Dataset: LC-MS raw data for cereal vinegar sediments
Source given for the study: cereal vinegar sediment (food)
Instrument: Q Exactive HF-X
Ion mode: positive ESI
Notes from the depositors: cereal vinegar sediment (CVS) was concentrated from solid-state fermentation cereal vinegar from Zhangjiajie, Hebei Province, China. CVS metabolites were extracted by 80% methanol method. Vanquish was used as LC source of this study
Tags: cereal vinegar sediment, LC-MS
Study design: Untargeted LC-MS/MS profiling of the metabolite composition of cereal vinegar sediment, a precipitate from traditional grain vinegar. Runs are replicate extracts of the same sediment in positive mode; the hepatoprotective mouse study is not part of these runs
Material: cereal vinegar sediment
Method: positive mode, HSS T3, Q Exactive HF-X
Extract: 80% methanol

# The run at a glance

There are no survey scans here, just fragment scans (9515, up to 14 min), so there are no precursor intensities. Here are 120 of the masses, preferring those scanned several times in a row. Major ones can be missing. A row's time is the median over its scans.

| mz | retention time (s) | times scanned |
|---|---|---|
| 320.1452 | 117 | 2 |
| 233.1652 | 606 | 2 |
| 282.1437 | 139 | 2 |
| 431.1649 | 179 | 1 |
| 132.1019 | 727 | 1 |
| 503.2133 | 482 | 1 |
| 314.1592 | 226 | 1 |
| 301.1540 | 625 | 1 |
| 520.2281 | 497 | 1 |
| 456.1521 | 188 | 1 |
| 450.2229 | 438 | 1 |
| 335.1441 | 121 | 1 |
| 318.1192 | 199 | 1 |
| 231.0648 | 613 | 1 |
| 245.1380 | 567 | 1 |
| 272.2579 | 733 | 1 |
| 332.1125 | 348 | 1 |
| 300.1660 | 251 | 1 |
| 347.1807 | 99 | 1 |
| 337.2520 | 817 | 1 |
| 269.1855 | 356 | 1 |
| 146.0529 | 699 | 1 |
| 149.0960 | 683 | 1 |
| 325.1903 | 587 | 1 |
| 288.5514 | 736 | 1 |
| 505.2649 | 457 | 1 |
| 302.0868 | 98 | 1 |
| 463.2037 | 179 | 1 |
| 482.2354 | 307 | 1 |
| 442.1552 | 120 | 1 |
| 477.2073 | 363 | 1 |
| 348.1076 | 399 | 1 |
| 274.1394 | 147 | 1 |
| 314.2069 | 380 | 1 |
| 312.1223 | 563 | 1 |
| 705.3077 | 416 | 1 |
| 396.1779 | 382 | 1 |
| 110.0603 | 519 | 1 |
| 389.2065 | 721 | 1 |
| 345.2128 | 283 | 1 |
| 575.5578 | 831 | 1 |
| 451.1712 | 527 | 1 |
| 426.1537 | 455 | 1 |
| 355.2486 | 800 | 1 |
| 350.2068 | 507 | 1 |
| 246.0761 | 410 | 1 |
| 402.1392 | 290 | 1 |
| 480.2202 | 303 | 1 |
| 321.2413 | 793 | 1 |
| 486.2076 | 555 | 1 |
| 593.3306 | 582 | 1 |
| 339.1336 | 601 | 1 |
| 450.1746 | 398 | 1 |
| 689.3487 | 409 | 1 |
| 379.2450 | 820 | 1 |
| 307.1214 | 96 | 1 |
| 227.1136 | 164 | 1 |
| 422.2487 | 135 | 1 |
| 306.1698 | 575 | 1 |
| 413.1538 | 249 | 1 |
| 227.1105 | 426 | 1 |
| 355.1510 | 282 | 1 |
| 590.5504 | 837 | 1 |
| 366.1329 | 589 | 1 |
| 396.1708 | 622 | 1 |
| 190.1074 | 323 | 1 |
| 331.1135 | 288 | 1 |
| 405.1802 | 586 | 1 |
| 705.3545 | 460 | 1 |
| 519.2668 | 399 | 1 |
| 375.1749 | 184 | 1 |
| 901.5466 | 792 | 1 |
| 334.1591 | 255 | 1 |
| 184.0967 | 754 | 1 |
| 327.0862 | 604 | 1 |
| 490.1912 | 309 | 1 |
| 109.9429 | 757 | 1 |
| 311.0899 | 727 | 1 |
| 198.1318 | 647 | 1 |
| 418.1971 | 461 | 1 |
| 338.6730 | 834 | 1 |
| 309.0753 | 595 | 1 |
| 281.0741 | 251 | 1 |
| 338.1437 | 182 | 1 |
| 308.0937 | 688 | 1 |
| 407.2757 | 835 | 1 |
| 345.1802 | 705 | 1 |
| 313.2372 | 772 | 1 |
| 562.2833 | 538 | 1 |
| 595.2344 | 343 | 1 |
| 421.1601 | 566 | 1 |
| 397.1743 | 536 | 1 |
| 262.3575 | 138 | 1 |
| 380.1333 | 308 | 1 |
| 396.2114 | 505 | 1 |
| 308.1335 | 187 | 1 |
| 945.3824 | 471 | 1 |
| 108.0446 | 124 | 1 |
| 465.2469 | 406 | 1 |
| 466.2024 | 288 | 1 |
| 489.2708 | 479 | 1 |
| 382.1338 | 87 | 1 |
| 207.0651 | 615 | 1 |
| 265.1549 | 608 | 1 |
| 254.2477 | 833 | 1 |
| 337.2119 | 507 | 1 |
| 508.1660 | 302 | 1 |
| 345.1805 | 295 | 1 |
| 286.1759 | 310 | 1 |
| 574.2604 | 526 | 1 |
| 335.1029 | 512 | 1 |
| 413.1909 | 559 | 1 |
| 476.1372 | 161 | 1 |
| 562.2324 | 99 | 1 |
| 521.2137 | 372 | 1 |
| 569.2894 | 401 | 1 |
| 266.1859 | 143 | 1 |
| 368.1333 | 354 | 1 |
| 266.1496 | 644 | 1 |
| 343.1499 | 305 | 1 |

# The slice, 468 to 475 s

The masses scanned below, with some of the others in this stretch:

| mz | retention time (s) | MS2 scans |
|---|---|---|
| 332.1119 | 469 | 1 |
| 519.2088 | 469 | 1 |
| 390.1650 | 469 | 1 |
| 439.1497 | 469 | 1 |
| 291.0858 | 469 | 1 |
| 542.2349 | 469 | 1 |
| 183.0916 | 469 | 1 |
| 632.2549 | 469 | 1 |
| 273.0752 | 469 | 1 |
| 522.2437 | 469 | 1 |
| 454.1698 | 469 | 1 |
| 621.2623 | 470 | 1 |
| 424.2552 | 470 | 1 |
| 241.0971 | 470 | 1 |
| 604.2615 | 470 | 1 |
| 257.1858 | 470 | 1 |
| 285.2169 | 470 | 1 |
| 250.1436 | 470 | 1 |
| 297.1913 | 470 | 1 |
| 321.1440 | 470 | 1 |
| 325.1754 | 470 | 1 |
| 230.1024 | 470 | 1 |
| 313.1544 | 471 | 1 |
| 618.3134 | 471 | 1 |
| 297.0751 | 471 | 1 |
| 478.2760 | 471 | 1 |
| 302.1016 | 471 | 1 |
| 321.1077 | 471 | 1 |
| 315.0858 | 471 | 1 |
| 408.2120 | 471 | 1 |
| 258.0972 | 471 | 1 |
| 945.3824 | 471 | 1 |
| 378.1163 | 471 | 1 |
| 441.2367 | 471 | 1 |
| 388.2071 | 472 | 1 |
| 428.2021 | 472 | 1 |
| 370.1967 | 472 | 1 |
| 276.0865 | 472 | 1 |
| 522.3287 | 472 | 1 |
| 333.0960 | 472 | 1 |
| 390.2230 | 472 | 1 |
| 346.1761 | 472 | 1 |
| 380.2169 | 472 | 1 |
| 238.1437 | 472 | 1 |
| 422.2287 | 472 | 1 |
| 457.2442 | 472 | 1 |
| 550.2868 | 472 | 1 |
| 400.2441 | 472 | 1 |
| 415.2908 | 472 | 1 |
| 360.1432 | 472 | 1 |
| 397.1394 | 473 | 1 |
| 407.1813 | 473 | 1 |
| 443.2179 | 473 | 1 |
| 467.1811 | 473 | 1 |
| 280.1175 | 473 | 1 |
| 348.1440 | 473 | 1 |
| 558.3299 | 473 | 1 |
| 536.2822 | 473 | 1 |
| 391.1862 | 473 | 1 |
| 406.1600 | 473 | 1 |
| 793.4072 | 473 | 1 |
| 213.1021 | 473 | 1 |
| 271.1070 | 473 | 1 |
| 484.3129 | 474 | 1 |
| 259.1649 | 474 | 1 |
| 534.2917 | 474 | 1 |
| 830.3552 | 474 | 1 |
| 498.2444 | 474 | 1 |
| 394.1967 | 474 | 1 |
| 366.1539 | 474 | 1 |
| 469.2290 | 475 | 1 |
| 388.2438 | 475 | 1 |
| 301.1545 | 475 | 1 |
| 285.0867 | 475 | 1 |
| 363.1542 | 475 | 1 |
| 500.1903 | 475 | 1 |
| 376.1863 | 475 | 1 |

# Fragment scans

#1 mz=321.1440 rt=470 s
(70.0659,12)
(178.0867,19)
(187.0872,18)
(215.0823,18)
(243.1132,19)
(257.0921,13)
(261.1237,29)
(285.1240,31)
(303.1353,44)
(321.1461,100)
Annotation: Ion formula probably C16H21N2O5+.
Fragment ions:
- m/z 70.0659 C4H8N+
- m/z 178.0867 C10H12NO2+
- m/z 187.0872 C11H11N2O+
- m/z 215.0823 C12H11N2O2+
- m/z 243.1132 C14H15N2O2+ (C2H6O3 lost)
- m/z 261.1237 C14H17N2O3+ (C2H4O2 lost)
- m/z 285.1240 C16H17N2O3+ (2 H2O lost)
- m/z 303.1353 C16H19N2O4+ (H2O lost)
- m/z 321.1461 C16H21N2O5+ (precursor)

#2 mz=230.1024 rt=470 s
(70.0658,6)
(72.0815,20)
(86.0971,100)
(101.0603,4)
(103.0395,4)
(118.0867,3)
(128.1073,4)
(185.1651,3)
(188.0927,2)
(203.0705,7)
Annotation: Likely formula C10H15NO5 ([M+H]+, ion C10H16NO5+). Likely class: Carboxylic acids and derivatives.
Fragment ions:
- m/z 70.0658 C4H8N+
- m/z 72.0815 C4H10N+
- m/z 86.0971 C5H12N+
- m/z 128.1073 C7H14NO+

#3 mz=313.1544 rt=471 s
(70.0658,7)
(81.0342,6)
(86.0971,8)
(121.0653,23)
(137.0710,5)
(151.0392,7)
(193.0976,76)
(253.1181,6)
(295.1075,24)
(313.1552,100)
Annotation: Ion formula probably C18H21N2O3+.
Fragment ions:
- m/z 70.0658 C4H8N+
- m/z 81.0342 C5H5O+
- m/z 86.0971 C5H12N+
- m/z 121.0653 C8H9O+
- m/z 137.0710 C7H9N2O+
- m/z 151.0392 C8H7O3+
- m/z 193.0976 C10H13N2O2+
- m/z 313.1552 C18H21N2O3+ (precursor)

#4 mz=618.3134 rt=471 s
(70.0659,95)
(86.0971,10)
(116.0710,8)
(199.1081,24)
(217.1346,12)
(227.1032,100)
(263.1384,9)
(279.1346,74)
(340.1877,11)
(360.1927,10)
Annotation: Tentatively CC(C)CC(NC(=O)C(CCC(=O)O)NC(=O)C1CCCN1)C(=O)N1CCCC1C(=O)NC(Cc1ccc(O)cc1)C(=O)O or a related isomer (C30H43N5O9, [M+H]+). Likely class: Polypeptides.
Fragment ions:
- m/z 70.0659 C4H8N+
- m/z 86.0971 C5H12N+
- m/z 116.0710 C5H10NO2+
- m/z 199.1081 C9H15N2O3+
- m/z 217.1346 C13H17N2O+
- m/z 227.1032 C10H15N2O4+
- m/z 279.1346 C14H19N2O4+
- m/z 340.1877 C16H26N3O5+
- m/z 360.1927 C19H26N3O4+

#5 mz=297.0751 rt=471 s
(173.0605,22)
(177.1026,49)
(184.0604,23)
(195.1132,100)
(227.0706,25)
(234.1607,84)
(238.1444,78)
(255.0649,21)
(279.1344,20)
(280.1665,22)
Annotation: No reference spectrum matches. No formula scored well. Mass differences fit C2H2O to 255.0649.

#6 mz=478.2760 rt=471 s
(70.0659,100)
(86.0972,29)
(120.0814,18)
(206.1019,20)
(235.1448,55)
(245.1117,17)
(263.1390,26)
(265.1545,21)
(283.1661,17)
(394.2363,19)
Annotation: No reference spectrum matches. No formula scored well. Small ions: 120.0814 C8H10N+, 86.0972 C5H12N+, 70.0659 C4H8N+.

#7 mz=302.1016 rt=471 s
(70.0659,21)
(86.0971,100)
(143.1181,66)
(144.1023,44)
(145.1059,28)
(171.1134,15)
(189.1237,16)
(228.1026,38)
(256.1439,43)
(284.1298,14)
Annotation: Ion formula probably C16H16NO5+.

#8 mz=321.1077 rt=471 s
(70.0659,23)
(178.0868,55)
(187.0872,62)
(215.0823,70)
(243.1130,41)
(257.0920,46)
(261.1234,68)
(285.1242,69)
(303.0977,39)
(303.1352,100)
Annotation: Likely metal adduct ion.

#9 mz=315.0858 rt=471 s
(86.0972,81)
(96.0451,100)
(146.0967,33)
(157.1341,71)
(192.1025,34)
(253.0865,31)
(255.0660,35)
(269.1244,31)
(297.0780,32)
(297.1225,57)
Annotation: Likely metal adduct ion.

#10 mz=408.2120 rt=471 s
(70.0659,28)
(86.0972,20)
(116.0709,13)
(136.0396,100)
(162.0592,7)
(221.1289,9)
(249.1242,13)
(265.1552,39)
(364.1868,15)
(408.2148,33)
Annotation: Likely formula C20H29N3O6 ([M+H]+, ion C20H30N3O6+).
Fragment ions:
- m/z 70.0659 C4H8N+
- m/z 86.0972 C5H12N+
- m/z 116.0709 C5H10NO2+
- m/z 136.0396 C7H6NO2+
- m/z 221.1289 C12H17N2O2+
- m/z 249.1242 C13H17N2O3+
- m/z 265.1552 C14H21N2O3+
- m/z 408.2148 C20H30N3O6+ (precursor)

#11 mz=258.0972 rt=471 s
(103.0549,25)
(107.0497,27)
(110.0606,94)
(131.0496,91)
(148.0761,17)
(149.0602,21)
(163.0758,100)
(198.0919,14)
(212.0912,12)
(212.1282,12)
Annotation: Likely O=C(O)CCC(NCc1ccc(CO)o1)C(=O)O or a close isomer (C11H15NO6, [M+H]+).
Possible structures for C11H15NO6 [M+H]+ (probability):
- 25% O=C(O)CCC(NCc1ccc(CO)o1)C(=O)O
- 75% other
Fragment ions:
- m/z 103.0549 C8H7+
- m/z 107.0497 C7H7O+
- m/z 110.0606 C6H8NO+
- m/z 131.0496 C9H7O+
- m/z 148.0761 C9H10NO+
- m/z 149.0602 C9H9O2+
- m/z 163.0758 C10H11O2+ (CH5NO4 lost)

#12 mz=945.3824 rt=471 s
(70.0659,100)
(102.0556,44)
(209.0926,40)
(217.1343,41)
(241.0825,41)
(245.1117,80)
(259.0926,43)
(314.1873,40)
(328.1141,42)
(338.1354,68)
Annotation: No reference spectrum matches. No formula scored well. Small ions: 102.0556 C4H8NO2+, 70.0659 C4H8N+.

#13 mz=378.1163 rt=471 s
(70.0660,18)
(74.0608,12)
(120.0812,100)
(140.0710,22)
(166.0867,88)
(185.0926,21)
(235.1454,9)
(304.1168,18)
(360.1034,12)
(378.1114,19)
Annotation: Ion formula probably C18H20NO8+. The call may need more than this one scan.
Fragment ions:
- m/z 70.0660 C4H8N+
- m/z 74.0608 C3H8NO+
- m/z 120.0812 C8H10N+
- m/z 140.0710 C7H10NO2+
- m/z 166.0867 C9H12NO2+

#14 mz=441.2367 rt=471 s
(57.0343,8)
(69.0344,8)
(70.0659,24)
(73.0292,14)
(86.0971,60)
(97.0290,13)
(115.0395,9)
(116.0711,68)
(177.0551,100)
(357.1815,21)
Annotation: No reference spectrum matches. No formula scored well. Small ions: 116.0711 C5H10NO2+, 115.0395 C5H7O3+, 97.0290 C5H5O2+, 86.0971 C5H12N+, 73.0292 C3H5O2+, 70.0659 C4H8N+, 69.0344 C4H5O+, 57.0343 C3H5O+.

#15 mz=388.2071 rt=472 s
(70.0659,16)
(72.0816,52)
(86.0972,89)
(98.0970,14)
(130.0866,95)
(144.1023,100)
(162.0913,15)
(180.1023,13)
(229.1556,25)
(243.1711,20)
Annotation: Ion formula probably C17H30N3O7+.
Fragment ions:
- m/z 70.0659 C4H8N+
- m/z 72.0816 C4H10N+
- m/z 86.0972 C5H12N+
- m/z 98.0970 C6H12N+
- m/z 130.0866 C6H12NO2+
- m/z 144.1023 C7H14NO2+
- m/z 162.0913 C10H12NO+
- m/z 180.1023 C10H14NO2+
- m/z 229.1556 C11H21N2O3+
- m/z 243.1711 C12H23N2O3+

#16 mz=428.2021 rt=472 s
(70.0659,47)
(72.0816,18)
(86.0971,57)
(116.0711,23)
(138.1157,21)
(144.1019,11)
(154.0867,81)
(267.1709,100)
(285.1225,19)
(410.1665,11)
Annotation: Ion formula probably C19H30N3O8+. Another ion of the same compound would help confirm this.
Fragment ions:
- m/z 70.0659 C4H8N+
- m/z 72.0816 C4H10N+
- m/z 86.0971 C5H12N+
- m/z 116.0711 C5H10NO2+
- m/z 144.1019 C7H14NO2+
- m/z 154.0867 C8H12NO2+
- m/z 267.1709 C14H23N2O3+
- m/z 285.1225 C13H19NO6+•

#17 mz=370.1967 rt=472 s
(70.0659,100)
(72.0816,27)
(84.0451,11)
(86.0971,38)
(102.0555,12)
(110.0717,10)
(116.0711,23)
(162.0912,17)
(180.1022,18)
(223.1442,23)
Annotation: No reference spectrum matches. Candidate ion formulas, none certain: C17H28N3O6+ 0.44. Small ions: 116.0711 C5H10NO2+, 110.0717 C5H8N3+, 102.0555 C4H8NO2+, 86.0971 C5H12N+, 84.0451 C4H6NO+, 72.0816 C4H10N+, 70.0659 C4H8N+.

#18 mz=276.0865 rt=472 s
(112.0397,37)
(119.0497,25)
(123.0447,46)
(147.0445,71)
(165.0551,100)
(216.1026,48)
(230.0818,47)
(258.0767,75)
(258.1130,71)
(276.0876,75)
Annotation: Likely formula C14H13NO5 ([M+H]+, ion C14H14NO5+).
Fragment ions:
- m/z 112.0397 C5H6NO2+
- m/z 119.0497 C8H7O+
- m/z 123.0447 C7H7O2+
- m/z 147.0445 C9H7O2+
- m/z 165.0551 C9H9O3+
- m/z 230.0818 C13H12NO3+ (CH2O2 lost)
- m/z 258.0767 C14H12NO4+ (H2O lost)
- m/z 276.0876 C14H14NO5+ (precursor)

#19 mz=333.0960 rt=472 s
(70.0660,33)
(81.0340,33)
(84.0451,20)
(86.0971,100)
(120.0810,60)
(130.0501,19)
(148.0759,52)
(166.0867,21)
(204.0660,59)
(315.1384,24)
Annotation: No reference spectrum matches. No formula scored well. Small ions: 130.0501 C5H8NO3+, 120.0810 C8H10N+, 86.0971 C5H12N+, 84.0451 C4H6NO+, 81.0340 C5H5O+, 70.0660 C4H8N+.

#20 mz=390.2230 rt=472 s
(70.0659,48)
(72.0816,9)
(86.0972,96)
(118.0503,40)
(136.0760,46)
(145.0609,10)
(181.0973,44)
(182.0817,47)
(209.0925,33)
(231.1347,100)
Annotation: Likely formula C17H31N3O7 ([M+H]+, ion C17H32N3O7+).
Fragment ions:
- m/z 70.0659 C4H8N+
- m/z 72.0816 C4H10N+
- m/z 86.0972 C5H12N+
- m/z 118.0503 C4H8NO3+
- m/z 136.0760 C8H10NO+
- m/z 145.0609 C5H9N2O3+
- m/z 181.0973 C9H13N2O2+
- m/z 182.0817 C9H12NO3+
- m/z 209.0925 C10H13N2O3+
- m/z 231.1347 C10H19N2O4+

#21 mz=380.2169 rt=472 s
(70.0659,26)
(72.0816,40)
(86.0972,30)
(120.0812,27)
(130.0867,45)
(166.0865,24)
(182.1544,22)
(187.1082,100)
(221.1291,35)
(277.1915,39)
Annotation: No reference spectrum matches. No formula scored well. Small ions: 130.0867 C6H12NO2+, 120.0812 C8H10N+, 86.0972 C5H12N+, 72.0816 C4H10N+, 70.0659 C4H8N+.

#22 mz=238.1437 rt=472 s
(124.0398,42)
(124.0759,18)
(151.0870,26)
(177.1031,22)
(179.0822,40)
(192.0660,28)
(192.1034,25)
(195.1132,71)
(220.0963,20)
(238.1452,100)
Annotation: Ion formula probably C13H20NO3+. Another ion of the same compound would help confirm this.

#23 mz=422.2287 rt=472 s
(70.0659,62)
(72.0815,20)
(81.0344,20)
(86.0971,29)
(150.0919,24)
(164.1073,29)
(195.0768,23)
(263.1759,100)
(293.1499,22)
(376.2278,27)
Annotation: Ion formula probably C21H32N3O6+.
Fragment ions:
- m/z 70.0659 C4H8N+
- m/z 72.0815 C4H10N+
- m/z 81.0344 C5H5O+
- m/z 86.0971 C5H12N+
- m/z 150.0919 C9H12NO+
- m/z 164.1073 C10H14NO+
- m/z 195.0768 C9H11N2O3+
- m/z 263.1759 C15H23N2O2+
- m/z 293.1499 C15H21N2O4+

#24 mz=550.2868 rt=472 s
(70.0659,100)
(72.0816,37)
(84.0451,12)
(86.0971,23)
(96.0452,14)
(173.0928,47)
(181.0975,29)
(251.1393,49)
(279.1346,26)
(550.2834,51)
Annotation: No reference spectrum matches. Candidate ion formulas, none certain: C26H40N5O8+ 0.14. Small ions: 173.0928 C7H13N2O3+, 96.0452 C5H6NO+, 86.0971 C5H12N+, 84.0451 C4H6NO+, 72.0816 C4H10N+, 70.0659 C4H8N+.

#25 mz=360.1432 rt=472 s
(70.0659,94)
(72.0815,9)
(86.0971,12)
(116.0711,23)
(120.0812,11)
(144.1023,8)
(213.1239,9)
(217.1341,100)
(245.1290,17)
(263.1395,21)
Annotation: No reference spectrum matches. No formula scored well. Small ions: 144.1023 C7H14NO2+, 120.0812 C8H10N+, 116.0711 C5H10NO2+, 86.0971 C5H12N+, 72.0815 C4H10N+, 70.0659 C4H8N+.

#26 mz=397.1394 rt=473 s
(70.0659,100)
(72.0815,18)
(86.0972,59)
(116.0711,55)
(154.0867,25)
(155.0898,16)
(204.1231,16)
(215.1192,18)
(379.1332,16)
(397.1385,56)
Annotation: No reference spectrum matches. No formula scored well. Small ions: 154.0867 C8H12NO2+, 116.0711 C5H10NO2+, 86.0972 C5H12N+, 72.0815 C4H10N+, 70.0659 C4H8N+.

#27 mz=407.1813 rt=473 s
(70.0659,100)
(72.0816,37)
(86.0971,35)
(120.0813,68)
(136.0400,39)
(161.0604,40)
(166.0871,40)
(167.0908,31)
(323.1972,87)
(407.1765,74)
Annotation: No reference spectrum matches. Candidate ion formulas, none certain: C20H27N2O7+ 0.46. Small ions: 120.0813 C8H10N+, 86.0971 C5H12N+, 72.0816 C4H10N+, 70.0659 C4H8N+.

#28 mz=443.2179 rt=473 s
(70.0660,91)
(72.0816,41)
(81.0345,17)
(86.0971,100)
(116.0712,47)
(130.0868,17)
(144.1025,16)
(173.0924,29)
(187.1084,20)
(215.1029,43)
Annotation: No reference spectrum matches. Candidate ion formulas, none certain: C24H31N2O6+ 0.24. Small ions: 173.0924 C7H13N2O3+, 144.1025 C7H14NO2+, 130.0868 C6H12NO2+, 116.0712 C5H10NO2+, 86.0971 C5H12N+, 81.0345 C5H5O+, 72.0816 C4H10N+, 70.0660 C4H8N+.

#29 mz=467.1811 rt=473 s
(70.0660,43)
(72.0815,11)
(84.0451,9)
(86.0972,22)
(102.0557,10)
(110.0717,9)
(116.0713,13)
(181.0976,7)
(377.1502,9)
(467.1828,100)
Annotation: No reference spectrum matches. No formula scored well. Small ions: 116.0713 C5H10NO2+, 110.0717 C5H8N3+, 102.0557 C4H8NO2+, 86.0972 C5H12N+, 84.0451 C4H6NO+, 72.0815 C4H10N+, 70.0660 C4H8N+.

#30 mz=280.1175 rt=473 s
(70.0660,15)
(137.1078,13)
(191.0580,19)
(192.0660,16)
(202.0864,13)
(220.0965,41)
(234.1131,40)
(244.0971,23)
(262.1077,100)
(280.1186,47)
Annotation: Composition C14H18NO5+; not identified further.
Fragment ions:
- m/z 70.0660 C4H8N+
- m/z 191.0580 C10H9NO3+•
- m/z 192.0660 C10H10NO3+ (C4H8O2 lost)
- m/z 202.0864 C12H12NO2+ (C2H6O3 lost)
- m/z 234.1131 C13H16NO3+ (CH2O2 lost)
- m/z 244.0971 C14H14NO3+ (2 H2O lost)
- m/z 262.1077 C14H16NO4+ (H2O lost)
- m/z 280.1186 C14H18NO5+ (precursor)

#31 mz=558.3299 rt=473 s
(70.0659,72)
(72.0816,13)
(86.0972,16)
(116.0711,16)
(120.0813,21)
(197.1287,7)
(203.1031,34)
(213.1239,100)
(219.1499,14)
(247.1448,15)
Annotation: Ion formula probably C29H44N5O6+. The call may need more than this one scan.
Fragment ions:
- m/z 70.0659 C4H8N+
- m/z 72.0816 C4H10N+
- m/z 86.0972 C5H12N+
- m/z 116.0711 C5H10NO2+
- m/z 120.0813 C8H10N+
- m/z 197.1287 C10H17N2O2+
- m/z 203.1031 C8H15N2O4+
- m/z 213.1239 C10H17N2O3+
- m/z 219.1499 C13H19N2O+
- m/z 247.1448 C14H19N2O2+

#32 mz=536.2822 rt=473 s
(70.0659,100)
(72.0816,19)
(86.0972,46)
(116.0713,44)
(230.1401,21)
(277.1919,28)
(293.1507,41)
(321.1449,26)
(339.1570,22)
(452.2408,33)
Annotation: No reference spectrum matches. No formula scored well. Small ions: 116.0713 C5H10NO2+, 86.0972 C5H12N+, 72.0816 C4H10N+, 70.0659 C4H8N+.

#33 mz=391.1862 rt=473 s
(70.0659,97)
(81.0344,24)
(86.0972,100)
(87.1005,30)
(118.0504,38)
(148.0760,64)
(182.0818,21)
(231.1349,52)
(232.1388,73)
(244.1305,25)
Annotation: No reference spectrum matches. No formula scored well. Small ions: 118.0504 C4H8NO3+, 86.0972 C5H12N+, 81.0344 C5H5O+, 70.0659 C4H8N+.

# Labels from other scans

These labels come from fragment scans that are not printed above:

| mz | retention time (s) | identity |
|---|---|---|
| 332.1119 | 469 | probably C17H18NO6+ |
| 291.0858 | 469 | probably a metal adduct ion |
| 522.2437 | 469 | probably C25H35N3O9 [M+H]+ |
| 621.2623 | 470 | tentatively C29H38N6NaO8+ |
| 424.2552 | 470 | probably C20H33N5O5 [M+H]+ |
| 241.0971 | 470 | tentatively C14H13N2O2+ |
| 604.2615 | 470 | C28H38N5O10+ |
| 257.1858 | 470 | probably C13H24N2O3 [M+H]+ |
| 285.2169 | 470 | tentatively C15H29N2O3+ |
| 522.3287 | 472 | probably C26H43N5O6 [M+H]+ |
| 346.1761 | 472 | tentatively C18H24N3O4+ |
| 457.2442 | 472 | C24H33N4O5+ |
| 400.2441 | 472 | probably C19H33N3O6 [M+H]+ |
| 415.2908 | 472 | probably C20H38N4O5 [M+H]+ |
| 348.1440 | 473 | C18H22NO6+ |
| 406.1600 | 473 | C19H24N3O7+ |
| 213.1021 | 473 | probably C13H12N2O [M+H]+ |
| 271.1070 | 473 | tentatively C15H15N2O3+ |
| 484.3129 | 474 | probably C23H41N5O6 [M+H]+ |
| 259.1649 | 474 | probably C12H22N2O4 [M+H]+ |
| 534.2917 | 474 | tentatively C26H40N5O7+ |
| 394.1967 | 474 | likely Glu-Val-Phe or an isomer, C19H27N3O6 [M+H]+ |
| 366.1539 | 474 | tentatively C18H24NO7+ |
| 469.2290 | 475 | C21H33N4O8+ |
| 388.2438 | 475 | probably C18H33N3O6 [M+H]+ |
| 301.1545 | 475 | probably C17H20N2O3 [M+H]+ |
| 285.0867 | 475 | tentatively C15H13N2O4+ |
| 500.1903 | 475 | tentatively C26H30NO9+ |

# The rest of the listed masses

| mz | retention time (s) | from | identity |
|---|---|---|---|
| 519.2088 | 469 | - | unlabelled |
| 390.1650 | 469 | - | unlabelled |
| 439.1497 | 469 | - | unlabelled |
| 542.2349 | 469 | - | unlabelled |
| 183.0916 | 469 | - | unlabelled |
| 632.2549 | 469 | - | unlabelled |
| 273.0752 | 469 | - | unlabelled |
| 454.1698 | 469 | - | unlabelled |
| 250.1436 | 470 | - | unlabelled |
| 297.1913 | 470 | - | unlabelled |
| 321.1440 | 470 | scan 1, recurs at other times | tentatively C16H21N2O5+ (perhaps background, or a peak's tail) |
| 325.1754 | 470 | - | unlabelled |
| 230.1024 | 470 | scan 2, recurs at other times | probably C10H15NO5 [M+H]+ (perhaps background, or a peak's tail) |
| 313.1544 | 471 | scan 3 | tentatively C18H21N2O3+ |
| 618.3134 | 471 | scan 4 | tentatively CC(C)CC(NC(=O)C(CCC(=O)O)NC(=O)C1CCCN1)C(=O)N1CCCC1C(=O)NC(Cc1ccc(O)cc1)C(=O)O or an isomer, C30H43N5O9 [M+H]+ |
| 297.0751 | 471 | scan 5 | unlabelled |
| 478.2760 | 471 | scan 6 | unlabelled |
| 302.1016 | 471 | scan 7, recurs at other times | tentatively C16H16NO5+ (perhaps background, or a peak's tail) |
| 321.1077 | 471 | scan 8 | probably a metal adduct ion |
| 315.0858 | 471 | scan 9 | probably a metal adduct ion |
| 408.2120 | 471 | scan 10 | probably C20H29N3O6 [M+H]+ |
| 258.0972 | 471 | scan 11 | likely O=C(O)CCC(NCc1ccc(CO)o1)C(=O)O or an isomer, C11H15NO6 [M+H]+ |
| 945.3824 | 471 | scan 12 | unlabelled |
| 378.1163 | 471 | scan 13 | tentatively C18H20NO8+ |
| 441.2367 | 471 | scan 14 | unlabelled |
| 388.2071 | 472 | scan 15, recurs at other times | tentatively C17H30N3O7+ (perhaps background, or a peak's tail) |
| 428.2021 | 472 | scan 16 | tentatively C19H30N3O8+ |
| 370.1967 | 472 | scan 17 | unlabelled |
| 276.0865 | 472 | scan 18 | probably C14H13NO5 [M+H]+ |
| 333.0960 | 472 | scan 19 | unlabelled |
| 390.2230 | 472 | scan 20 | probably C17H31N3O7 [M+H]+ |
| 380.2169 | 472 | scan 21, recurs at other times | unlabelled (perhaps background, or a peak's tail) |
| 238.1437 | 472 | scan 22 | tentatively C13H20NO3+ |
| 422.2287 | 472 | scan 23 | tentatively C21H32N3O6+ |
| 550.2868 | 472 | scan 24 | unlabelled |
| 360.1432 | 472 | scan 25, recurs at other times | unlabelled (perhaps background, or a peak's tail) |
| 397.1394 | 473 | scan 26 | unlabelled |
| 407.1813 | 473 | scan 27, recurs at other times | unlabelled (perhaps background, or a peak's tail) |
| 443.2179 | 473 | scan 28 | unlabelled |
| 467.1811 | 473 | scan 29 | unlabelled |
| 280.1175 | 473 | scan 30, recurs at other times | C14H18NO5+ (perhaps background, or a peak's tail) |
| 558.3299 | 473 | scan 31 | tentatively C29H44N5O6+ |
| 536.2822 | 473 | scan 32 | unlabelled |
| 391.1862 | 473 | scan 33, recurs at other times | unlabelled (perhaps background, or a peak's tail) |
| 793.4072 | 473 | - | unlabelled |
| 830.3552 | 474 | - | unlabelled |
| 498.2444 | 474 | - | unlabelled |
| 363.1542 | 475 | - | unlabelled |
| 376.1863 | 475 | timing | probably [M+H-H2O]+ of the molecule that gives 394.1967 (likely Glu-Val-Phe or an isomer) |

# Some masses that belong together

- At 474 s, 2 masses probably come from one molecule, likely Glu-Val-Phe or an isomer (C19H27N3O6): 394.1967 [M+H]+ and 376.1863 [M+H-H2O]+.